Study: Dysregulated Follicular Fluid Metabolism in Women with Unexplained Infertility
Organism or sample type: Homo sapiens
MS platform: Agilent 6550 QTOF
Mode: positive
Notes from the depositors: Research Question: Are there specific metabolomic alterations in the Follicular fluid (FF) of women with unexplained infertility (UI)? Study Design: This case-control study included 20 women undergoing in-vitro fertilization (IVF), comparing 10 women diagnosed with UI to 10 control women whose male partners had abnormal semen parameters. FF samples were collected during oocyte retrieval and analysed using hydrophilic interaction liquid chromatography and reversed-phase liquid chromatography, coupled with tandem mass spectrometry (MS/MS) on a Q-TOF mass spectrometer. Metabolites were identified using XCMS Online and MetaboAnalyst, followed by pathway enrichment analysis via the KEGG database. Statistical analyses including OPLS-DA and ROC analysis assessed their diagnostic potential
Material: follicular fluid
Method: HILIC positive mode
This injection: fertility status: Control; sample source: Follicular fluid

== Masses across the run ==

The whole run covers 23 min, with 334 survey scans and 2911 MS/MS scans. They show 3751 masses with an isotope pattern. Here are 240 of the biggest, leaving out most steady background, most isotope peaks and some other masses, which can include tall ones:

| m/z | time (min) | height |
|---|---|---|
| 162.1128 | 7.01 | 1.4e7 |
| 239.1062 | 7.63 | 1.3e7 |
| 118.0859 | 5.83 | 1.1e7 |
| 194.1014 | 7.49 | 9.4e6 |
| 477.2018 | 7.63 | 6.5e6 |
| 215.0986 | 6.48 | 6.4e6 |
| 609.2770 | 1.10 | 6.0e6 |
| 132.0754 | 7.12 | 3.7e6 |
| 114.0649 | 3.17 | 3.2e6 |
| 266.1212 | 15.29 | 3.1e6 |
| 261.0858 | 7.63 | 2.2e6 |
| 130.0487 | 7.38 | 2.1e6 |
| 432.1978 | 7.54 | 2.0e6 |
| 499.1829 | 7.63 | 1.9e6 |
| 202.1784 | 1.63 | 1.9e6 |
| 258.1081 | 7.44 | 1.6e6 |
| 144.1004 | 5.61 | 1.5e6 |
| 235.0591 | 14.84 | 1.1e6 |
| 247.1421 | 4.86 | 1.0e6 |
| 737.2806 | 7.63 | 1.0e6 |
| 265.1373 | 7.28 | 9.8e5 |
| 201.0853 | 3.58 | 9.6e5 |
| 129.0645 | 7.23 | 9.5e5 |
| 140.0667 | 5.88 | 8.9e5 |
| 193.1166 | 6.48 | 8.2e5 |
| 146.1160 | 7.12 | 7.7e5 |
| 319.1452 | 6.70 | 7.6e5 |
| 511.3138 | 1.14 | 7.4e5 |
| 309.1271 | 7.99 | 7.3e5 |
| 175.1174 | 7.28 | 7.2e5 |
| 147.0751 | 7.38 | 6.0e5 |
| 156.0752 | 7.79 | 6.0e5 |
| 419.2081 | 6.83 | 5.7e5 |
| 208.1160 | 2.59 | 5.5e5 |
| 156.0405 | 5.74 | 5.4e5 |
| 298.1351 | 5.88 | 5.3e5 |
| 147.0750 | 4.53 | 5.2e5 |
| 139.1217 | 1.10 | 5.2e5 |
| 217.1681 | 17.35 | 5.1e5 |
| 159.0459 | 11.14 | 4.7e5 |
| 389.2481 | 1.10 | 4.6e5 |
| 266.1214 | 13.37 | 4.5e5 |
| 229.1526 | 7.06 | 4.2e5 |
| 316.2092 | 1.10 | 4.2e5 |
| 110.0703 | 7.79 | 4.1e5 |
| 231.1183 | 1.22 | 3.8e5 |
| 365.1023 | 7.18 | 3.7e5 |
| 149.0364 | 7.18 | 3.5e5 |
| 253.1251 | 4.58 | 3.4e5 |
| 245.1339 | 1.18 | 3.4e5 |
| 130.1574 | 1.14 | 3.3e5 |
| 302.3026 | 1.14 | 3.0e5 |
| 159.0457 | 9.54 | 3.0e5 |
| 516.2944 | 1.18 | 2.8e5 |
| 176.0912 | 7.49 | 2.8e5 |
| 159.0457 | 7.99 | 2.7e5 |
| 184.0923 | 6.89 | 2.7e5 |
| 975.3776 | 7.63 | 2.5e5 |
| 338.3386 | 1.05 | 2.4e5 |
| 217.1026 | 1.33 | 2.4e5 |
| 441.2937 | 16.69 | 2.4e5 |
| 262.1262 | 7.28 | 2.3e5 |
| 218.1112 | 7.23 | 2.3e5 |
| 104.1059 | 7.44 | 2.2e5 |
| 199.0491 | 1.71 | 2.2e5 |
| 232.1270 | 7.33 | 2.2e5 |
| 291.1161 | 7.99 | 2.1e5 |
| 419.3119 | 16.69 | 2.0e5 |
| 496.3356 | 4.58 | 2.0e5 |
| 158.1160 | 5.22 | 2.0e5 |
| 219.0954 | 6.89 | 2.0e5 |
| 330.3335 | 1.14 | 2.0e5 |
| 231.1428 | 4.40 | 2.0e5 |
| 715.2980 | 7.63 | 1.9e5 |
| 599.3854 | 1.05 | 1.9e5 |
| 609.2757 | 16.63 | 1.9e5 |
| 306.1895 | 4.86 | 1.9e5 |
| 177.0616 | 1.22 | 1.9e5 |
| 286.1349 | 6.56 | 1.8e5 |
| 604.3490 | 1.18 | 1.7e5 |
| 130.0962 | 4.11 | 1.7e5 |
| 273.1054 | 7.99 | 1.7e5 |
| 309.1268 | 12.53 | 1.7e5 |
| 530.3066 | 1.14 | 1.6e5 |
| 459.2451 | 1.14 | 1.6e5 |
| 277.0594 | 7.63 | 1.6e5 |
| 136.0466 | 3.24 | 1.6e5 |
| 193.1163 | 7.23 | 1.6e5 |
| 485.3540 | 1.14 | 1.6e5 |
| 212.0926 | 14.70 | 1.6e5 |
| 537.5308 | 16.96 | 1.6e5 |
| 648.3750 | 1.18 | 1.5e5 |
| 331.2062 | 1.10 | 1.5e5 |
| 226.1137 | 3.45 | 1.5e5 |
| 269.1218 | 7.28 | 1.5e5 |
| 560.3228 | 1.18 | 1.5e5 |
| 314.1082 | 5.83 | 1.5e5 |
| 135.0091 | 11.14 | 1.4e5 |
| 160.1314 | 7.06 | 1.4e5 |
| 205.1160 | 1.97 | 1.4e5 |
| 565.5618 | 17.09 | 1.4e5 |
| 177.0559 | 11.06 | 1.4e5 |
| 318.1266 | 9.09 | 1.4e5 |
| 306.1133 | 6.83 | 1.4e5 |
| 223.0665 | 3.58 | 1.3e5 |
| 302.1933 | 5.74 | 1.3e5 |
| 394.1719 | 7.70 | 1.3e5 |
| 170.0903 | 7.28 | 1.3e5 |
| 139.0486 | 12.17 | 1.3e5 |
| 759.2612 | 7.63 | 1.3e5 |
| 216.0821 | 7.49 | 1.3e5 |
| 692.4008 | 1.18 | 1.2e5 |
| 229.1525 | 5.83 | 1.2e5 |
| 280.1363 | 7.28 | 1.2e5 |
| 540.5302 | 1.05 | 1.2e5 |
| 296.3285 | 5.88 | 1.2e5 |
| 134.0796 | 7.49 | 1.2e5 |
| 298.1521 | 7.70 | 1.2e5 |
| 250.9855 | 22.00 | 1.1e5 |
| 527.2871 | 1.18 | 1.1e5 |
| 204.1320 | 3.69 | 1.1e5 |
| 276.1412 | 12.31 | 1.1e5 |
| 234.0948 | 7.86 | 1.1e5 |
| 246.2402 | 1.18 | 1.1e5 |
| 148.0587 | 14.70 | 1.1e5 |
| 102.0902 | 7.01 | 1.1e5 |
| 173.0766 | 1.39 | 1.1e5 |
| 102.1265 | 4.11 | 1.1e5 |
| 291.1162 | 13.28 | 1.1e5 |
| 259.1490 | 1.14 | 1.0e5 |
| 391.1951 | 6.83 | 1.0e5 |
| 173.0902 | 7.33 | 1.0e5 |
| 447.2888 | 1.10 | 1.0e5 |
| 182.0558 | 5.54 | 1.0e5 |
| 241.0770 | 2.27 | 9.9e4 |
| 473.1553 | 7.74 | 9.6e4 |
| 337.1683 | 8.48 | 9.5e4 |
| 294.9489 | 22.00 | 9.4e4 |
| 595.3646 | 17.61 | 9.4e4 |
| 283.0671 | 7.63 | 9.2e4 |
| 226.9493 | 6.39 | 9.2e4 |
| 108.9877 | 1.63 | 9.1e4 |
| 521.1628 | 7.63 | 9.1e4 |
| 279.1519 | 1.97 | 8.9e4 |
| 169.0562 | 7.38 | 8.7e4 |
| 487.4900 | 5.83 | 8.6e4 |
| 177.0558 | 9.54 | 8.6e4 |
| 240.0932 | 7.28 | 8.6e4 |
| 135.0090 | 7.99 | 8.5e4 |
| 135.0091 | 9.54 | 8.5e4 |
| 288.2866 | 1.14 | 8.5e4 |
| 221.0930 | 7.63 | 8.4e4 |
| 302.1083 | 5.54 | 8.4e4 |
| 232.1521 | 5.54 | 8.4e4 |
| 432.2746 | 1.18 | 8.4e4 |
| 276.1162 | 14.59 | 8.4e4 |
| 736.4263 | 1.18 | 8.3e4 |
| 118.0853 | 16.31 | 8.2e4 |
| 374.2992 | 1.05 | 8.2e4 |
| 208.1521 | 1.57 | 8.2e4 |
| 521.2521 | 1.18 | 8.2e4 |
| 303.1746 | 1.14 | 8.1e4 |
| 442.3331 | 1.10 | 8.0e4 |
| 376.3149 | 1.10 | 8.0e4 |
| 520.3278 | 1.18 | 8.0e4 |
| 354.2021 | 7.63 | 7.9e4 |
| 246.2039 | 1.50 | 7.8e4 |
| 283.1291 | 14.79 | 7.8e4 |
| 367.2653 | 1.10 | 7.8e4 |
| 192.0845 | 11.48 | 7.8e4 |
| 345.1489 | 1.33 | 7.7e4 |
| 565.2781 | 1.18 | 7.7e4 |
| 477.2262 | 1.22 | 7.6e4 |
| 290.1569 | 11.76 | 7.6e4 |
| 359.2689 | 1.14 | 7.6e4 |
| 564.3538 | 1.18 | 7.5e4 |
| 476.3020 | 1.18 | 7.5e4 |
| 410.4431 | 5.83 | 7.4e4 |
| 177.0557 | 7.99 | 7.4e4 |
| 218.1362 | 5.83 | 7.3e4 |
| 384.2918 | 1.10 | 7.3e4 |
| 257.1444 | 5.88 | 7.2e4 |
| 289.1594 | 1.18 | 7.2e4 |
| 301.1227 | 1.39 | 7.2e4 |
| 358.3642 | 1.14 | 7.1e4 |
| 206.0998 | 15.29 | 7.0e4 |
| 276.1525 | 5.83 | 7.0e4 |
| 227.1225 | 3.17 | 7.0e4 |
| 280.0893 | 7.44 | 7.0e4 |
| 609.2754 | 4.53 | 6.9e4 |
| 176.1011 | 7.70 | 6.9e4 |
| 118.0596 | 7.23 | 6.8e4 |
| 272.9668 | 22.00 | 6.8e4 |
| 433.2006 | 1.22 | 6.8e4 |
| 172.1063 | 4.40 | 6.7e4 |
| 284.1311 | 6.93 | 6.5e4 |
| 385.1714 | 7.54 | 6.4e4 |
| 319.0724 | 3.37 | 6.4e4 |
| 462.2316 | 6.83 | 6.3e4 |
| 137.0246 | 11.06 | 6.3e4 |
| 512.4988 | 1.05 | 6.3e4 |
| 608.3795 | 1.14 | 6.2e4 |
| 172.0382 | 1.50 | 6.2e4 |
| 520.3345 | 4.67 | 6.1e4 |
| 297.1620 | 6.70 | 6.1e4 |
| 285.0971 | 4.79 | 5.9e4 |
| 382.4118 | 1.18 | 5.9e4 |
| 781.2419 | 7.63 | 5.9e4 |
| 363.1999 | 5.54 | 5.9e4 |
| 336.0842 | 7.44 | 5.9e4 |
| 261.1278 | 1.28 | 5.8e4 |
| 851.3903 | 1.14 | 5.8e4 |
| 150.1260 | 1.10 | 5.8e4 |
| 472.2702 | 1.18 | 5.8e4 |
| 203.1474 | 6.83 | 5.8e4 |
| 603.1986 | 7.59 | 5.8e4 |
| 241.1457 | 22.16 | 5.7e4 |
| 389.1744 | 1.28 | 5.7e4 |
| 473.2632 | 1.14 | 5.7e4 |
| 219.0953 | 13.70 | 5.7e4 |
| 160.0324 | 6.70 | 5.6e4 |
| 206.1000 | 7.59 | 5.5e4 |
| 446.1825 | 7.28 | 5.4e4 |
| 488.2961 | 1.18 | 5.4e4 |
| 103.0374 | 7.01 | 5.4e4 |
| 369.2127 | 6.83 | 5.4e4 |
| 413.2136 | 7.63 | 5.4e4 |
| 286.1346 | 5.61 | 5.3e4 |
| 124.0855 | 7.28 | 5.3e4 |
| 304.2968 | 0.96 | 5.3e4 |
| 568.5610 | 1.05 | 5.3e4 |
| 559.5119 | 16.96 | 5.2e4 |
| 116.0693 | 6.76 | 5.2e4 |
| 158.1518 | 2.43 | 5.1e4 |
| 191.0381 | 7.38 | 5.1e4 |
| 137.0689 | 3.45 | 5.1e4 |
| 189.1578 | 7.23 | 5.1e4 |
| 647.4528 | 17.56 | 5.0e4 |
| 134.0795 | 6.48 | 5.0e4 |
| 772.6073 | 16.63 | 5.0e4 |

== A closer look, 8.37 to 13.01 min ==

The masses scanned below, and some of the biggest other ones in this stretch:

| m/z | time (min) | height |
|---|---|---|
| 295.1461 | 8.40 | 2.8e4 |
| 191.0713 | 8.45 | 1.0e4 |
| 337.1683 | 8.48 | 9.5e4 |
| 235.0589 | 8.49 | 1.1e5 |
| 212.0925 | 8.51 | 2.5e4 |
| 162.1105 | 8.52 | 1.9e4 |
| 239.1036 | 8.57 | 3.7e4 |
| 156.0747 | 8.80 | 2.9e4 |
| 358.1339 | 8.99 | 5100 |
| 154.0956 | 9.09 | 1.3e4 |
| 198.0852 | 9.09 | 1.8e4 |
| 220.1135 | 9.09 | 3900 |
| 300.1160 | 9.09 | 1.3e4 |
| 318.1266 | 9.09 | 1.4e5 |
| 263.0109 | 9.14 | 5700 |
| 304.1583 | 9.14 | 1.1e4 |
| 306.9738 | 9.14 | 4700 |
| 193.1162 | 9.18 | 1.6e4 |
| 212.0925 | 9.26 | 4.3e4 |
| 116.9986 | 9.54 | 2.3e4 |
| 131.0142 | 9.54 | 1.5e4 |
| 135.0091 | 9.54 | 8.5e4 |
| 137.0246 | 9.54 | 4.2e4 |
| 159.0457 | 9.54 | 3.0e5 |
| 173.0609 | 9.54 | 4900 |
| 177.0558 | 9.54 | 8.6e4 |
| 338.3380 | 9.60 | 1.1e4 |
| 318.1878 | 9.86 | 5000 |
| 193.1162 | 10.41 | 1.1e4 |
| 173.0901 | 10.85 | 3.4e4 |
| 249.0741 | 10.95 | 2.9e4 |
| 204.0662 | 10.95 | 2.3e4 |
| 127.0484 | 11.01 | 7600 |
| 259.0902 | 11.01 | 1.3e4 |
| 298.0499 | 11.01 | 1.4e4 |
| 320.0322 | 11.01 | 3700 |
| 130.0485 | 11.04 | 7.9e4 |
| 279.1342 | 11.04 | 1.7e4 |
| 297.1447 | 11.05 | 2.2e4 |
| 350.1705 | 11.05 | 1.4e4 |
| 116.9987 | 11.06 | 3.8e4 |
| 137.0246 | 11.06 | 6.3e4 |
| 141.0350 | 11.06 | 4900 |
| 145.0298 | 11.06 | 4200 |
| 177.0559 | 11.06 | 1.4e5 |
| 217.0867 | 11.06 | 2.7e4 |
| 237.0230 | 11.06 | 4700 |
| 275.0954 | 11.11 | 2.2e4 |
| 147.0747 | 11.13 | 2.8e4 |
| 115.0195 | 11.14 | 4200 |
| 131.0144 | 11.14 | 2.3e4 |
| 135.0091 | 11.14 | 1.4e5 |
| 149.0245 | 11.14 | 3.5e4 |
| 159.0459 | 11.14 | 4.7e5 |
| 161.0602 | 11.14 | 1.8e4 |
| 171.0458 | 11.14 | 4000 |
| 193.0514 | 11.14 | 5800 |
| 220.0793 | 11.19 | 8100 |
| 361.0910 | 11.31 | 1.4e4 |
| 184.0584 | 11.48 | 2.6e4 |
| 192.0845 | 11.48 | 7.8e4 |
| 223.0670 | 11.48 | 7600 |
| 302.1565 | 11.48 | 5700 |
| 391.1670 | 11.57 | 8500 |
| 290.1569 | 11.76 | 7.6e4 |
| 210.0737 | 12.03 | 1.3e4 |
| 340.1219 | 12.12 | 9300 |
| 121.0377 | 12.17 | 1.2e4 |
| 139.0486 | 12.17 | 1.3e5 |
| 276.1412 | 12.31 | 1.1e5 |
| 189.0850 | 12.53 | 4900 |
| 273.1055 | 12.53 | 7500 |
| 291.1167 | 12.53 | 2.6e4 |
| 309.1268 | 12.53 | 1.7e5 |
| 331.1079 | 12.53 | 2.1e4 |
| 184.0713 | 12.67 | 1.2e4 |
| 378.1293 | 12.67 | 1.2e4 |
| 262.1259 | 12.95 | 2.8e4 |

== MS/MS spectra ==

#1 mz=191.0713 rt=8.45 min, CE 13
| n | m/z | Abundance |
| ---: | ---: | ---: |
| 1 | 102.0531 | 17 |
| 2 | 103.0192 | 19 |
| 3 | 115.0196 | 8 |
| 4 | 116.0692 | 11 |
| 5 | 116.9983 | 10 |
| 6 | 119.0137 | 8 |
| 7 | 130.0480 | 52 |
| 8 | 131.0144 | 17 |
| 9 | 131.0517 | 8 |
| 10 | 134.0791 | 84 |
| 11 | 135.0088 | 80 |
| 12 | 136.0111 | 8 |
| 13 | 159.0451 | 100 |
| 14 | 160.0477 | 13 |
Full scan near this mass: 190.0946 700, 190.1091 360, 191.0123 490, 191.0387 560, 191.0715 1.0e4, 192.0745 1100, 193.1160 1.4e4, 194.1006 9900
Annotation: Likely iron adduct ion: FeC7H19O2+. Confidence 0.67.

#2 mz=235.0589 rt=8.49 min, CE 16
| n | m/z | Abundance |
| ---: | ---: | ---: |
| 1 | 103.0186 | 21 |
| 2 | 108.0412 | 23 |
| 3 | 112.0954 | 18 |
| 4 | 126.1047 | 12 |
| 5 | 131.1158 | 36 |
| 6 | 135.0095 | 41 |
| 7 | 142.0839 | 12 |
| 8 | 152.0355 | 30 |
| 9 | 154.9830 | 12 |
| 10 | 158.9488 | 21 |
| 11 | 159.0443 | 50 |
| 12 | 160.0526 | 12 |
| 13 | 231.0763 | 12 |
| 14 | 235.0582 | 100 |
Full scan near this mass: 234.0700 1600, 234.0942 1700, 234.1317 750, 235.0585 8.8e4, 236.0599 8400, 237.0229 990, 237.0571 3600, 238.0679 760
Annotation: Neutral losses: C5H8O4 to 103.0186.

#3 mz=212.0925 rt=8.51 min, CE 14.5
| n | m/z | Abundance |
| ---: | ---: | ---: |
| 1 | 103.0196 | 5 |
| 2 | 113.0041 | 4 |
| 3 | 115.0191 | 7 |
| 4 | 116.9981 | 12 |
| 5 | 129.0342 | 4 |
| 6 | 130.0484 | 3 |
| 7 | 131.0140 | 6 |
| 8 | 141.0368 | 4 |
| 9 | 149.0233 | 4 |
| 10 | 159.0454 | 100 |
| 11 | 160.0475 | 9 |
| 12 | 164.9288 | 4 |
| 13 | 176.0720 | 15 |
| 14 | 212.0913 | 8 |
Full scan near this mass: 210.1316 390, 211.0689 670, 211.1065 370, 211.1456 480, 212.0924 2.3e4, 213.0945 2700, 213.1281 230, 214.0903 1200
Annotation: Neutral losses: 2 H2O to 176.0720. Candidate ion formulas, none certain: C7H18NO4S+ 0.38.

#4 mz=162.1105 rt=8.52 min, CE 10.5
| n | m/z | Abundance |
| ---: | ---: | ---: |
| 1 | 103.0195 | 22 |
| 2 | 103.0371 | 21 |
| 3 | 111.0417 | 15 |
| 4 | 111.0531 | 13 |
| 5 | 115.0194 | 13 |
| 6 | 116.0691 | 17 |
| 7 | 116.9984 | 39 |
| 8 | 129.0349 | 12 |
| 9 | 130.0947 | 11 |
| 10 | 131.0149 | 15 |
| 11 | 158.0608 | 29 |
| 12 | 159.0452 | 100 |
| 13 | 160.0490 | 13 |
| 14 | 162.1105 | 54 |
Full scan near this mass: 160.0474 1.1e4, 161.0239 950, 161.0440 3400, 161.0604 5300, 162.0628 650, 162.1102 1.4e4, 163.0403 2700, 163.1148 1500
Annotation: Neutral losses: C2H6O to 116.0691, C3H9N to 103.0371. Low-mass fragments fit 116.0691 C5H10NO2+.

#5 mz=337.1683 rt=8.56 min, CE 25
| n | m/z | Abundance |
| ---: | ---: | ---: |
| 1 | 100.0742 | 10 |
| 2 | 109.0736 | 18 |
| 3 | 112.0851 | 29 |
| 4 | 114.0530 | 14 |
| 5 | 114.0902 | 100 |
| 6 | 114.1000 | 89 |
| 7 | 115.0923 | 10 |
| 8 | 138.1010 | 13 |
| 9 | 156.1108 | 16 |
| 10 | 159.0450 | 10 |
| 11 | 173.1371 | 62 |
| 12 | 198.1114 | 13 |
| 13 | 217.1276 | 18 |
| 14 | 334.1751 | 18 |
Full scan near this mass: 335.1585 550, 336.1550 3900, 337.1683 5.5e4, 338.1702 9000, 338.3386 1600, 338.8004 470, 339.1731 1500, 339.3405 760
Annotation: Low-mass fragments fit 138.1010 C7H12N3+, 112.0851 C5H10N3+.

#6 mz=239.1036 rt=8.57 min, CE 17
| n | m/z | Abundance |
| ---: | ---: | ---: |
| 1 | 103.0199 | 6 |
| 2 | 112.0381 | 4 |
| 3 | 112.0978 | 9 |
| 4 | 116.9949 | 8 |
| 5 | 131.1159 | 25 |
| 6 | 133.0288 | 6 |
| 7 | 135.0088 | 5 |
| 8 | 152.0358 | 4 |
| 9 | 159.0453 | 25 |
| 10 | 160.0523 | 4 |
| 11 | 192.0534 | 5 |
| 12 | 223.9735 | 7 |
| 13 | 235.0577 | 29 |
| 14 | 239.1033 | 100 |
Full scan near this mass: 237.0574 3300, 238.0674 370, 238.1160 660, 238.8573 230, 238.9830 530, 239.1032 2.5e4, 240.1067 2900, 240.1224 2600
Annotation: The ion is C8H19N2O4S+.

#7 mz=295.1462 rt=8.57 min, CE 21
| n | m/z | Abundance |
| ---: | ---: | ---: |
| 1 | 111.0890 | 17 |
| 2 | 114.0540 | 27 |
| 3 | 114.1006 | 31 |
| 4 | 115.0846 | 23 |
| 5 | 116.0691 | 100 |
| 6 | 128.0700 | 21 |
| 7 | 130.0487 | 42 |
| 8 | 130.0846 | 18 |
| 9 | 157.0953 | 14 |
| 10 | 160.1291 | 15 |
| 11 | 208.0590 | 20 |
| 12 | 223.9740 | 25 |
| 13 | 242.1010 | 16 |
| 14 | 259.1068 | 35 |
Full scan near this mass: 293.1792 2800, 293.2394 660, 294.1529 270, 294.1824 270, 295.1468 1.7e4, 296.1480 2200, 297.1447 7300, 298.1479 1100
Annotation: Neutral losses: C6H12O6 to 115.0846. Low-mass fragments fit 128.0700 C6H10NO2+, 116.0691 C5H10NO2+, 114.0540 C5H8NO2+.

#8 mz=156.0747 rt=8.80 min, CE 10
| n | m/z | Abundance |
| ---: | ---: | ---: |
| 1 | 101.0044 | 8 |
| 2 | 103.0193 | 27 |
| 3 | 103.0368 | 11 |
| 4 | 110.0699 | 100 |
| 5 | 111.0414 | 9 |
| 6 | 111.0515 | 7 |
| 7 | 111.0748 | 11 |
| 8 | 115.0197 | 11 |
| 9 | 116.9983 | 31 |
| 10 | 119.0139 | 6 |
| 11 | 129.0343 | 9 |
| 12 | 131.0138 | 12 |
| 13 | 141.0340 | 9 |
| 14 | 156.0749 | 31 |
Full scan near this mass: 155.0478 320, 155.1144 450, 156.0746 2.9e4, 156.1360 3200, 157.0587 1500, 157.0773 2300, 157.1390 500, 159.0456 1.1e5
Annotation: C6H9N3O2, seen as [M+H]+; assigned to histidine, NC(Cc1c[nH]cn1)C(=O)O. Confidence 0.91. Likely class: Carboxylic acids and derivatives.
Peaks: 156.0749 precursor | 110.0699 C5H8N3+ histidine immonium
Ranked candidates for C6H9N3O2 [M+H]+: histidine, NC(Cc1c[nH]cn1)C(=O)O, p=0.91 | something else, p=0.09

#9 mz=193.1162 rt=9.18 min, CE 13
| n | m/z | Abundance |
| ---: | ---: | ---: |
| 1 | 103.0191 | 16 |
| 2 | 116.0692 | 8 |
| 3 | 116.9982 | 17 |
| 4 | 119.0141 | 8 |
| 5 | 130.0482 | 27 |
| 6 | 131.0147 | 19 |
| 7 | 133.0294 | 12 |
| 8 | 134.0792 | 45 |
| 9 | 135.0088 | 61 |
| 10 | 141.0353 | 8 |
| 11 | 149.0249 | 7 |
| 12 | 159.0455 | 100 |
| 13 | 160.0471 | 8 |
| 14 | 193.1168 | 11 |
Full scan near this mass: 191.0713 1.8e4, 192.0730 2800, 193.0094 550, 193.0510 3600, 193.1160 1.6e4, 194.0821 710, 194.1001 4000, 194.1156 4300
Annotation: Ion formula probably C7H17N2O4+. The call may need more than this one scan. Some main peaks are unassigned, so the spectrum may be mixed.

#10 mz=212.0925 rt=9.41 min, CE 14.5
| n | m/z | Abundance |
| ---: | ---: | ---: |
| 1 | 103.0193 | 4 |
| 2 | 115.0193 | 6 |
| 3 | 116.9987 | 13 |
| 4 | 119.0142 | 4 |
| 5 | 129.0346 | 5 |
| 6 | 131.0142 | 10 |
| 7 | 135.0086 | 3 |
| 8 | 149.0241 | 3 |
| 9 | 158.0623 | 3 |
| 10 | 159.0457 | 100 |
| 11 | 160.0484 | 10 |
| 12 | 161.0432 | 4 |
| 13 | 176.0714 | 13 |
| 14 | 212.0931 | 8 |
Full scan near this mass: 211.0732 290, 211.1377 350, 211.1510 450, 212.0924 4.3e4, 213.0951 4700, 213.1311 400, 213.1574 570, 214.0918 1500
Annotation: Neutral losses: 2 H2O to 176.0714. Candidate ion formulas, none certain: C7H18NO4S+ 0.28.

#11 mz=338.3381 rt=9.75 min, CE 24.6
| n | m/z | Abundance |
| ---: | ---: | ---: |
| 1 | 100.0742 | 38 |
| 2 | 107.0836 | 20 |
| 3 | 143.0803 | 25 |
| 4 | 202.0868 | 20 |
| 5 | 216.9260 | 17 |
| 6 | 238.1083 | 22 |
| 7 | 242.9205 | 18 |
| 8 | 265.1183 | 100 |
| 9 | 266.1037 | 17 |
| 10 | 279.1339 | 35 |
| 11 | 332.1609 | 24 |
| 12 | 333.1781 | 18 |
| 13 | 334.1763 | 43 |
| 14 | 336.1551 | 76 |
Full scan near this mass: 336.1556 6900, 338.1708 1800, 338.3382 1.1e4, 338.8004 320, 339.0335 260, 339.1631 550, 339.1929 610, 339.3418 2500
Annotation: The ion is C22H44NO+. This scan alone may not settle the call. Some main peaks are unassigned, so the spectrum may be mixed.

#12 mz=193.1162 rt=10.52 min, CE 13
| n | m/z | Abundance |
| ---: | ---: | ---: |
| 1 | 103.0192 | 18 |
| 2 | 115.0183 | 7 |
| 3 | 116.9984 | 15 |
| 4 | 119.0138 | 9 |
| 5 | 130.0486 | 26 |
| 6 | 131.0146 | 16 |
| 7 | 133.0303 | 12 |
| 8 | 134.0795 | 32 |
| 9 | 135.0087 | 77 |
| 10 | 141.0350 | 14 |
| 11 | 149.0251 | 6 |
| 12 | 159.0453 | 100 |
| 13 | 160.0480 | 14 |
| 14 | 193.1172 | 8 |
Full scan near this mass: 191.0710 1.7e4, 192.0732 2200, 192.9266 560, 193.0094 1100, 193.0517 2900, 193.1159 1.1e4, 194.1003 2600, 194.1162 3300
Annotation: Low-mass fragments fit 134.0795 C5H12NO3+.

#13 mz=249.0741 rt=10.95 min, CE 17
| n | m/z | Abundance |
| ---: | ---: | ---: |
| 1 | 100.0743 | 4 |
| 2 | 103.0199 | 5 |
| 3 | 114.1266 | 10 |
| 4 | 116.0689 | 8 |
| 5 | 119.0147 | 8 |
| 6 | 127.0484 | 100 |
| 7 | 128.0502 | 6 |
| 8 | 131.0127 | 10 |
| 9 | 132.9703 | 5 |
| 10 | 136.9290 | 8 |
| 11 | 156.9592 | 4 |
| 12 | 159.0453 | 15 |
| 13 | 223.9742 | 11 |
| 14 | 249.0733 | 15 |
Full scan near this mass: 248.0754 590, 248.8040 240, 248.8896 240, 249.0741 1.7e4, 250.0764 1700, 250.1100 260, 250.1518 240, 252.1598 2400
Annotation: Low-mass fragments fit 127.0484 C5H7N2O2+, 116.0689 C5H10NO2+.

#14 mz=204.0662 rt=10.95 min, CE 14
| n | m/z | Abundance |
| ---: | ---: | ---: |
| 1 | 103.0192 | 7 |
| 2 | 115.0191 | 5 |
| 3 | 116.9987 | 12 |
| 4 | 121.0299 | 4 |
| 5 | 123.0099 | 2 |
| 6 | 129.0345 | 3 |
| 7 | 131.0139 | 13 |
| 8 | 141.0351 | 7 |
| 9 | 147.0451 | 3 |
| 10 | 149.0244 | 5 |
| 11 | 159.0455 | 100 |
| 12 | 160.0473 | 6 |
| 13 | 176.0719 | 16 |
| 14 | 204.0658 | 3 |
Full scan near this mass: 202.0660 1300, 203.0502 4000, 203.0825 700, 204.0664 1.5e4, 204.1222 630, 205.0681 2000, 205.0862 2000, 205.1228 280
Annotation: Neutral losses: CO to 176.0719, CH3NO to 159.0455.

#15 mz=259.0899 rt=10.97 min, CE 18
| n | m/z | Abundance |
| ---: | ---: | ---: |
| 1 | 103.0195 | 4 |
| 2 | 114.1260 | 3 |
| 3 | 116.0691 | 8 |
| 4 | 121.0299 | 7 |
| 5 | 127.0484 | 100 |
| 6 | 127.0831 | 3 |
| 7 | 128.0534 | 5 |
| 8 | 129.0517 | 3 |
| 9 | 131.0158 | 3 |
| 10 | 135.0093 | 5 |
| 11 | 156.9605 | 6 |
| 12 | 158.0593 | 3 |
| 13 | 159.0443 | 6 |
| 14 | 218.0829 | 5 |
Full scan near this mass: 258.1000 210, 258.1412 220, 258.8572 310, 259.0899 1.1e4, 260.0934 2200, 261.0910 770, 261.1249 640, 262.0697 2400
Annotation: Likely formula C10H14N2O6 ([M+H]+, ion C10H15N2O6+). This scan alone may not settle the call. Confidence 0.79.
Peaks: 127.0484 C5H7N2O2+ (C5H8O4 lost) | 116.0691 C5H10NO2+ (C5H5NO4 lost)

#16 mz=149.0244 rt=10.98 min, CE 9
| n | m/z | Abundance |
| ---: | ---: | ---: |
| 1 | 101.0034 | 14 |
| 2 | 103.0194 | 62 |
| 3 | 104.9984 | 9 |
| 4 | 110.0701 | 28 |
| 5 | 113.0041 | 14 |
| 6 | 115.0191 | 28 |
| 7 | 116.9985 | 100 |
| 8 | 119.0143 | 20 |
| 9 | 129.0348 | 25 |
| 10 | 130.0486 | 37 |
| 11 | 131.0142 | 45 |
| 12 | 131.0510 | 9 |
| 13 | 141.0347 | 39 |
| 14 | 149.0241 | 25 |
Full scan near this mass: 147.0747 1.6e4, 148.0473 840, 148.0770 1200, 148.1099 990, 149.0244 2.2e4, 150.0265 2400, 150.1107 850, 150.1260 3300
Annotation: Neutral losses: H2O to 131.0142, CH2O to 119.0143, CH4O to 116.9985, CH2O2 to 103.0194.

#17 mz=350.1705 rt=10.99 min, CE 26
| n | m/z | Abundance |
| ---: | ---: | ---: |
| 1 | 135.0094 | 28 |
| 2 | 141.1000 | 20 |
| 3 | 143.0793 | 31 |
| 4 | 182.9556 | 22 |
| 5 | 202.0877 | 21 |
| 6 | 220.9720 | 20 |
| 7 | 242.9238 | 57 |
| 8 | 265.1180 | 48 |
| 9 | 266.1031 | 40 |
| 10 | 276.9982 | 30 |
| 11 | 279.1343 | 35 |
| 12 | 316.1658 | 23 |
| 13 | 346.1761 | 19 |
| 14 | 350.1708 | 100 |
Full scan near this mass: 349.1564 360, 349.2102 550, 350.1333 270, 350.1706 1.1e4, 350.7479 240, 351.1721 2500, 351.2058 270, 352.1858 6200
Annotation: No annotation.

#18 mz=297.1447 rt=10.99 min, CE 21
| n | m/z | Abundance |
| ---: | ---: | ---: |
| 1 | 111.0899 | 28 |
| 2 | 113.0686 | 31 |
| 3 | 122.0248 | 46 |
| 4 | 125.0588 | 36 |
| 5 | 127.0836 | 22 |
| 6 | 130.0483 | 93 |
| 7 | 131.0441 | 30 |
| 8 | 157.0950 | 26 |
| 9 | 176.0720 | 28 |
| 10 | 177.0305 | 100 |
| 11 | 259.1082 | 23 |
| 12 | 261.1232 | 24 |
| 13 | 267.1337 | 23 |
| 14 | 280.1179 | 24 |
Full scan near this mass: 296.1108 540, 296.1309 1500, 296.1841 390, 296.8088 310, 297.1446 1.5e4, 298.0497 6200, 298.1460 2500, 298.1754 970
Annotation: Neutral losses: NH3 to 280.1179, CH2O to 267.1337, 2 H2O to 261.1232. Low-mass fragments fit 130.0483 C5H8NO3+, 125.0588 C7H9O2+, 111.0899 C6H11N2+.

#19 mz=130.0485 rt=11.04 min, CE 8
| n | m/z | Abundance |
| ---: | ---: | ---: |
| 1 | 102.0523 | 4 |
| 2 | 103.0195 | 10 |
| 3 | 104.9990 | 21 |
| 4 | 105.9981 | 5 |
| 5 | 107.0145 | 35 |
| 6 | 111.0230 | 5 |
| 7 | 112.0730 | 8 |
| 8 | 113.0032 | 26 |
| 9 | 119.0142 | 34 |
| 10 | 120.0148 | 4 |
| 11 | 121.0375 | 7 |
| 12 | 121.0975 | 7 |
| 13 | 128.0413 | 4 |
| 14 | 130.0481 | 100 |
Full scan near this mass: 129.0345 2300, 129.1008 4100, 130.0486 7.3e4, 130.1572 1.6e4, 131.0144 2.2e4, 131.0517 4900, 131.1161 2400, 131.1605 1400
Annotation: Ion formula probably C5H8NO3+. This scan alone may not settle the call.

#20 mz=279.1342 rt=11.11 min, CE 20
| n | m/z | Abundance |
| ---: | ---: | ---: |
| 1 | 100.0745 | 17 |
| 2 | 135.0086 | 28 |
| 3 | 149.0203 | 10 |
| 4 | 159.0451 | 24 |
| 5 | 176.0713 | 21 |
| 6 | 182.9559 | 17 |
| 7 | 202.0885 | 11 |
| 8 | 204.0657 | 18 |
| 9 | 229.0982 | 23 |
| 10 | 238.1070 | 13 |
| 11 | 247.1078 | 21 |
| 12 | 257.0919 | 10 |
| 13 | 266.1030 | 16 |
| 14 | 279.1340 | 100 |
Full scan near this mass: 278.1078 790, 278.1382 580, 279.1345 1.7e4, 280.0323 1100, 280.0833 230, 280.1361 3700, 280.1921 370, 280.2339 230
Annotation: Neutral losses: CH4O to 247.1078.

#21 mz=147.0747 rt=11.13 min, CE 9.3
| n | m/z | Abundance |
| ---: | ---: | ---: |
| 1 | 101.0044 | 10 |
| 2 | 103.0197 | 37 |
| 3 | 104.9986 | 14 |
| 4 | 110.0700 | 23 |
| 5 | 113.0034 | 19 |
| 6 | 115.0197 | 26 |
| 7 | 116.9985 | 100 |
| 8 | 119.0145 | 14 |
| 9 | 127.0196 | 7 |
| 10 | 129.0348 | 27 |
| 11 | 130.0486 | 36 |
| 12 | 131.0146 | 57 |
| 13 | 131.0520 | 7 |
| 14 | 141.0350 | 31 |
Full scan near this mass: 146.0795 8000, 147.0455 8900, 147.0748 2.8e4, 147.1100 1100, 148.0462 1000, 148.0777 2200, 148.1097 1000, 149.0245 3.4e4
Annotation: Ion formula probably C5H11N2O3+. Another ion of the same compound would help confirm this. Some main peaks are unassigned, so the spectrum may be mixed.

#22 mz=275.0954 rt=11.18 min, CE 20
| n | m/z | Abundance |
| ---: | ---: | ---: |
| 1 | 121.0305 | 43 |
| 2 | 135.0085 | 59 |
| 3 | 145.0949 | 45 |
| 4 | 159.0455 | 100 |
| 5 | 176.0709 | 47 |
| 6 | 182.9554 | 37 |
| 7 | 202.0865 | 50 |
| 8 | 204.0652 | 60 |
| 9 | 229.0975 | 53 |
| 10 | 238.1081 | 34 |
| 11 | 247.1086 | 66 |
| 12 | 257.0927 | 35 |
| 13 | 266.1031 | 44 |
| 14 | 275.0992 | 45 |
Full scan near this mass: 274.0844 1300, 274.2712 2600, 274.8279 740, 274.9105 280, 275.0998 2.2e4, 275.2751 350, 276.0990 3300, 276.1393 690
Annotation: Unassigned.

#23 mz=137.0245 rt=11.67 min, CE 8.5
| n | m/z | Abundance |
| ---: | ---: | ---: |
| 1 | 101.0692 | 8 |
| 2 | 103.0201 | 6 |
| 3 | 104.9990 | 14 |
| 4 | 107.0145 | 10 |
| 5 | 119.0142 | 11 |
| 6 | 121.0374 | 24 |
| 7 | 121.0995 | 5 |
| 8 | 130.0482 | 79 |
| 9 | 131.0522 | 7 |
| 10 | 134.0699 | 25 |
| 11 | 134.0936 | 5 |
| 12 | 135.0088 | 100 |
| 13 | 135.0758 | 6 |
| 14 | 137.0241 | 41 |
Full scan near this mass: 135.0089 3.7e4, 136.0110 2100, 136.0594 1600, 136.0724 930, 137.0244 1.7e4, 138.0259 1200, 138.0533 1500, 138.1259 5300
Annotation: Neutral losses: H2O to 119.0142, CH4O to 104.9990.

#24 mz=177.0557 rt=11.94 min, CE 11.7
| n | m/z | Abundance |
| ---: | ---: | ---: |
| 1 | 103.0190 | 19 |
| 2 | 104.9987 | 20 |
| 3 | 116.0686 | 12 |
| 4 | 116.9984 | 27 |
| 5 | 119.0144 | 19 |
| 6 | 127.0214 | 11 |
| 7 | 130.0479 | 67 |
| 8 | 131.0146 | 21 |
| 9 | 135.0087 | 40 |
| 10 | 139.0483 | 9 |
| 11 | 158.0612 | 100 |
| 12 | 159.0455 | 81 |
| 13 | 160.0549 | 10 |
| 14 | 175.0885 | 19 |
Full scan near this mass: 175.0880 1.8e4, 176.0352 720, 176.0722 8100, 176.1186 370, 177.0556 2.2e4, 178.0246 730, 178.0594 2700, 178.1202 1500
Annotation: Likely aluminium adduct ion: AlC5H12NO4+. This scan alone may not settle the call. Confidence 0.71.

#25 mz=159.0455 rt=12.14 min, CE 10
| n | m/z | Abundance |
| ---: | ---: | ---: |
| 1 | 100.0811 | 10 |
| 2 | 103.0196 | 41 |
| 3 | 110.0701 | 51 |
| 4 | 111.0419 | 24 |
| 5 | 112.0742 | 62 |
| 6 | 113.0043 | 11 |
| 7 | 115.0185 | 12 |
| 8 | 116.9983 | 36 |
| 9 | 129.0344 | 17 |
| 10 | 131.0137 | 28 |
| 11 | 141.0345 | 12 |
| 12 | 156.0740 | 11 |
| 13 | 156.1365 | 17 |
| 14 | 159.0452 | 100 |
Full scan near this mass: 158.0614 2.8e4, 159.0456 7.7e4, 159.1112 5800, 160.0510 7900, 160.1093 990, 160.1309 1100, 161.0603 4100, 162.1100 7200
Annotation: Neutral losses: C2H4 to 131.0137, CH2O to 129.0344, C3H6 to 116.9983, CH4S to 111.0419. Low-mass fragments fit 110.0701 C5H8N3+. Often a marker: 110.0701 (histidine immonium); isomers are possible.

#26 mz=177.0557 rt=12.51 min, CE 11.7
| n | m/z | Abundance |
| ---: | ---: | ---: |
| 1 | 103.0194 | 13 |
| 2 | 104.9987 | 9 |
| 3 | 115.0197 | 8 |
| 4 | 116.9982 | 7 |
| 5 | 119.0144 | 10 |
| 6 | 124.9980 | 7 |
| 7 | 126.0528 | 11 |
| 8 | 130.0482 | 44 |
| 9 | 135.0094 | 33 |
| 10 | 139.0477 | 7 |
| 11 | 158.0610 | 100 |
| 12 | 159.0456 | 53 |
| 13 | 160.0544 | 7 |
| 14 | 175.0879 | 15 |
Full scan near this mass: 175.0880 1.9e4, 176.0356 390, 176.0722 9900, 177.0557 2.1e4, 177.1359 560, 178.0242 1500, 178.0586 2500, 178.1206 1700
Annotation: Likely iron adduct ion: FeC6H17O2+. This scan alone may not settle the call. Confidence 0.83.

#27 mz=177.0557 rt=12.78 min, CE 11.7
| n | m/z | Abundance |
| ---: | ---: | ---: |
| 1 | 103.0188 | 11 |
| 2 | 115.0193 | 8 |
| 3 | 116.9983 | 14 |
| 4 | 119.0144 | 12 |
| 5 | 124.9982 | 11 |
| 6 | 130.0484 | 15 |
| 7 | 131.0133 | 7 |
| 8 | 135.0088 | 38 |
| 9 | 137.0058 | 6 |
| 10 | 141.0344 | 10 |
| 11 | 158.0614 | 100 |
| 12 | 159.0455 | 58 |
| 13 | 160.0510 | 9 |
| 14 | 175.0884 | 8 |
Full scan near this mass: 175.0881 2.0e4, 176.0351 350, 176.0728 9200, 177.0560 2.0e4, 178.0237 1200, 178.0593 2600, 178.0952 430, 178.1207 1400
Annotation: Likely aluminium adduct ion: AlC5H12NO4+. This scan alone may not settle the call. Confidence 0.71.

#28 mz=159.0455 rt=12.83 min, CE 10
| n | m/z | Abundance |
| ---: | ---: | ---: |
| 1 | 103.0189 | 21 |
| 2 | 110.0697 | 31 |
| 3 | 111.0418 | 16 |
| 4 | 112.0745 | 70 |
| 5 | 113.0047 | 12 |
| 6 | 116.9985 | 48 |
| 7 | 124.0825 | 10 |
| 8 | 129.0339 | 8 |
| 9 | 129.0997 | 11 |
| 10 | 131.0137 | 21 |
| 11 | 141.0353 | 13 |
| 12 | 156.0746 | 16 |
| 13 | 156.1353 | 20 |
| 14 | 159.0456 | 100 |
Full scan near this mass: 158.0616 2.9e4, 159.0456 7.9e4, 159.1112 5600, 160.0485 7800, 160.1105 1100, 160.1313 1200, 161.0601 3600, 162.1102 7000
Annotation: Neutral losses: H2O to 141.0353, C2H4 to 131.0137, C3H6 to 116.9985, CH4S to 111.0418. Low-mass fragments fit 110.0697 C5H8N3+. Often a marker: 110.0697 (histidine immonium); isomers are possible.

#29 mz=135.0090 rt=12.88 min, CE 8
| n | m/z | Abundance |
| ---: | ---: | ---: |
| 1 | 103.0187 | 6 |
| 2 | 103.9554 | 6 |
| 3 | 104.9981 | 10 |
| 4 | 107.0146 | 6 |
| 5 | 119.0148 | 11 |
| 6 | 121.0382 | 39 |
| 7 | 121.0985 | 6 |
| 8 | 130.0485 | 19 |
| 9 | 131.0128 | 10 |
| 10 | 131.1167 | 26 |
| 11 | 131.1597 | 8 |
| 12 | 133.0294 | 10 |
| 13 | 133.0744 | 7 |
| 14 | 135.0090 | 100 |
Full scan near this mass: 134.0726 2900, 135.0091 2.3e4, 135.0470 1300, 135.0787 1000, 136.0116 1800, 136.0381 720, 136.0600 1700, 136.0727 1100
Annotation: Neutral losses: CO to 107.0146, CH2O to 104.9981.

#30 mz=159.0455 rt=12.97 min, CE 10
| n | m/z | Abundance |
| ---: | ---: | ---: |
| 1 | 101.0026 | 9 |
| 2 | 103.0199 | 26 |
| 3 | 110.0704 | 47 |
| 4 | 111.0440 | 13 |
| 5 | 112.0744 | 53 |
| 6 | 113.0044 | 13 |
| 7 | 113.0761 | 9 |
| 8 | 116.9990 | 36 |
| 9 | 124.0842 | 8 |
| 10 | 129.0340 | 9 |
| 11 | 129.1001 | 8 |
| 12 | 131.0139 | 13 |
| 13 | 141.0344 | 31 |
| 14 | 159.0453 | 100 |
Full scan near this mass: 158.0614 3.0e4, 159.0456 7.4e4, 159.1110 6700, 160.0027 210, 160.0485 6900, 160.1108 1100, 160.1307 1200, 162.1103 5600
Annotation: Neutral losses: H2O to 141.0344, C2H4 to 131.0139, C3H6 to 116.9990, C2H6O to 113.0044. Low-mass fragments fit 111.0440 C6H7O2+.

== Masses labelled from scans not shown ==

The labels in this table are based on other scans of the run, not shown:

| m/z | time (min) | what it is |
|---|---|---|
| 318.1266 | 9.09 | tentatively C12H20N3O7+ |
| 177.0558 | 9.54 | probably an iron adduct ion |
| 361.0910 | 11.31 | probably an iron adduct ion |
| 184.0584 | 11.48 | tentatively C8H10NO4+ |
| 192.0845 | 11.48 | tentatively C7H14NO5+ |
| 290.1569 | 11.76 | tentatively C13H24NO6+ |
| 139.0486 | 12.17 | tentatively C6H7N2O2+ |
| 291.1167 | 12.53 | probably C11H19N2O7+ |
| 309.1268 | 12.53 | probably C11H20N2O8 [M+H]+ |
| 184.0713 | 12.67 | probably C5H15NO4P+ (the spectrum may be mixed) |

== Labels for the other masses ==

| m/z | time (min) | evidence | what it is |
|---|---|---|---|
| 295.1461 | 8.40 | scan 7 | unknown |
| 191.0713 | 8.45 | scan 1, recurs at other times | probably an iron adduct ion (perhaps background, or a peak's tail) |
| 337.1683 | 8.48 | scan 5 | unknown |
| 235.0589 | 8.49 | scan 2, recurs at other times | unknown (perhaps background, or a peak's tail) |
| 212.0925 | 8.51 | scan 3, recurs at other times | unknown (perhaps background, or a peak's tail) |
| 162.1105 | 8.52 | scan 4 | unknown |
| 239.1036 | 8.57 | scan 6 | probably C8H19N2O4S+ |
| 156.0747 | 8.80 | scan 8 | histidine, C6H9N3O2 [M+H]+ |
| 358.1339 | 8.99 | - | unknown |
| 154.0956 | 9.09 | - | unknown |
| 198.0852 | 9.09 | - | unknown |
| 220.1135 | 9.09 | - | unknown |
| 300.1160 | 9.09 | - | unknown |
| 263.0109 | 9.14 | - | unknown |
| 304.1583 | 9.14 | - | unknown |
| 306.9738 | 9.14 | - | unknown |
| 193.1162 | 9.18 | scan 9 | tentatively C7H17N2O4+ (the spectrum may be mixed) |
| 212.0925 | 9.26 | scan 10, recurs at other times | unknown (perhaps background, or a peak's tail) |
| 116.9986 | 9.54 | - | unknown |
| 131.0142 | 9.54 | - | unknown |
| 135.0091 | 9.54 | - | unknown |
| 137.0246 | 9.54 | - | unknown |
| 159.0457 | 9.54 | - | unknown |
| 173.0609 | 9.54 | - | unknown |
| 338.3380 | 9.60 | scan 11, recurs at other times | probably C22H44NO+ (the spectrum may be mixed) (perhaps background, or a peak's tail) |
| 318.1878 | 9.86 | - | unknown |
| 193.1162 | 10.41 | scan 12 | unknown |
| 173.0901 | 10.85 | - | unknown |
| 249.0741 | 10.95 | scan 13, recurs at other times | unknown (perhaps background, or a peak's tail) |
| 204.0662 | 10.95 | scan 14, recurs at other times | unknown (perhaps background, or a peak's tail) |
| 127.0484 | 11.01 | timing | probably an in-source fragment of the molecule that gives 259.0902 (C10H14N2O6) |
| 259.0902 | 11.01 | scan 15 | probably C10H14N2O6 [M+H]+ |
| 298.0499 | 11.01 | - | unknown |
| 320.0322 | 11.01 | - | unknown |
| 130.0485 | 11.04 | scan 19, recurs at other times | tentatively C5H8NO3+ (perhaps background, or a peak's tail) |
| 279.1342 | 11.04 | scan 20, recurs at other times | unknown (perhaps background, or a peak's tail) |
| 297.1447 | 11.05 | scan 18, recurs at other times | unknown (perhaps background, or a peak's tail) |
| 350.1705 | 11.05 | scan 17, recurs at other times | unknown (perhaps background, or a peak's tail) |
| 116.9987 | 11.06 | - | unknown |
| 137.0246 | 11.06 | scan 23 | unknown |
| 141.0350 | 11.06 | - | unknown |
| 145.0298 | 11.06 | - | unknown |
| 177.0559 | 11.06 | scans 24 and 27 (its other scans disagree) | probably an aluminium adduct ion |
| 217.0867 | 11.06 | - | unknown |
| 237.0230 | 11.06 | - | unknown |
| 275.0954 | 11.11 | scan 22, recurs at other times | unknown (perhaps background, or a peak's tail) |
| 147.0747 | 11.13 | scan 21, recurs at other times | tentatively C5H11N2O3+ (the spectrum may be mixed) (perhaps background, or a peak's tail) |
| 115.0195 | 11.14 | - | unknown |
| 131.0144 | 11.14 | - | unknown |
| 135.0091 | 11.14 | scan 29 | unknown |
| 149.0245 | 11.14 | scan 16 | unknown |
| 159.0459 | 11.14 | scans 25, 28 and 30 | unknown |
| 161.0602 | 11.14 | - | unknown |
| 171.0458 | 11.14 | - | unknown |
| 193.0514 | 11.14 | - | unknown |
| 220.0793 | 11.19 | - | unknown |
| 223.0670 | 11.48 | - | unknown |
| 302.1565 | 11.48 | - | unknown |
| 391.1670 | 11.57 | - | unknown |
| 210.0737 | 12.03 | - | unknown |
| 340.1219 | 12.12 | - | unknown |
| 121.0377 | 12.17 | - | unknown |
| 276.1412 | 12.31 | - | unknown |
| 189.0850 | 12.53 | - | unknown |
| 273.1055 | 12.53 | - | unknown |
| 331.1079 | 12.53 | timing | probably [M+Na]+ of the molecule that gives 309.1268 (C11H20N2O8) |
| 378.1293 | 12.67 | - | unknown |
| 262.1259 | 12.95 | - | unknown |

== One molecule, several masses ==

- At 11.01 min, 2 masses probably come from one molecule, C10H14N2O6: 259.0902 [M+H]+ and 127.0484 fragment.
- At 12.53 min, 2 masses probably come from one molecule, C11H20N2O8: 309.1268 [M+H]+ and 331.1079 [M+Na]+.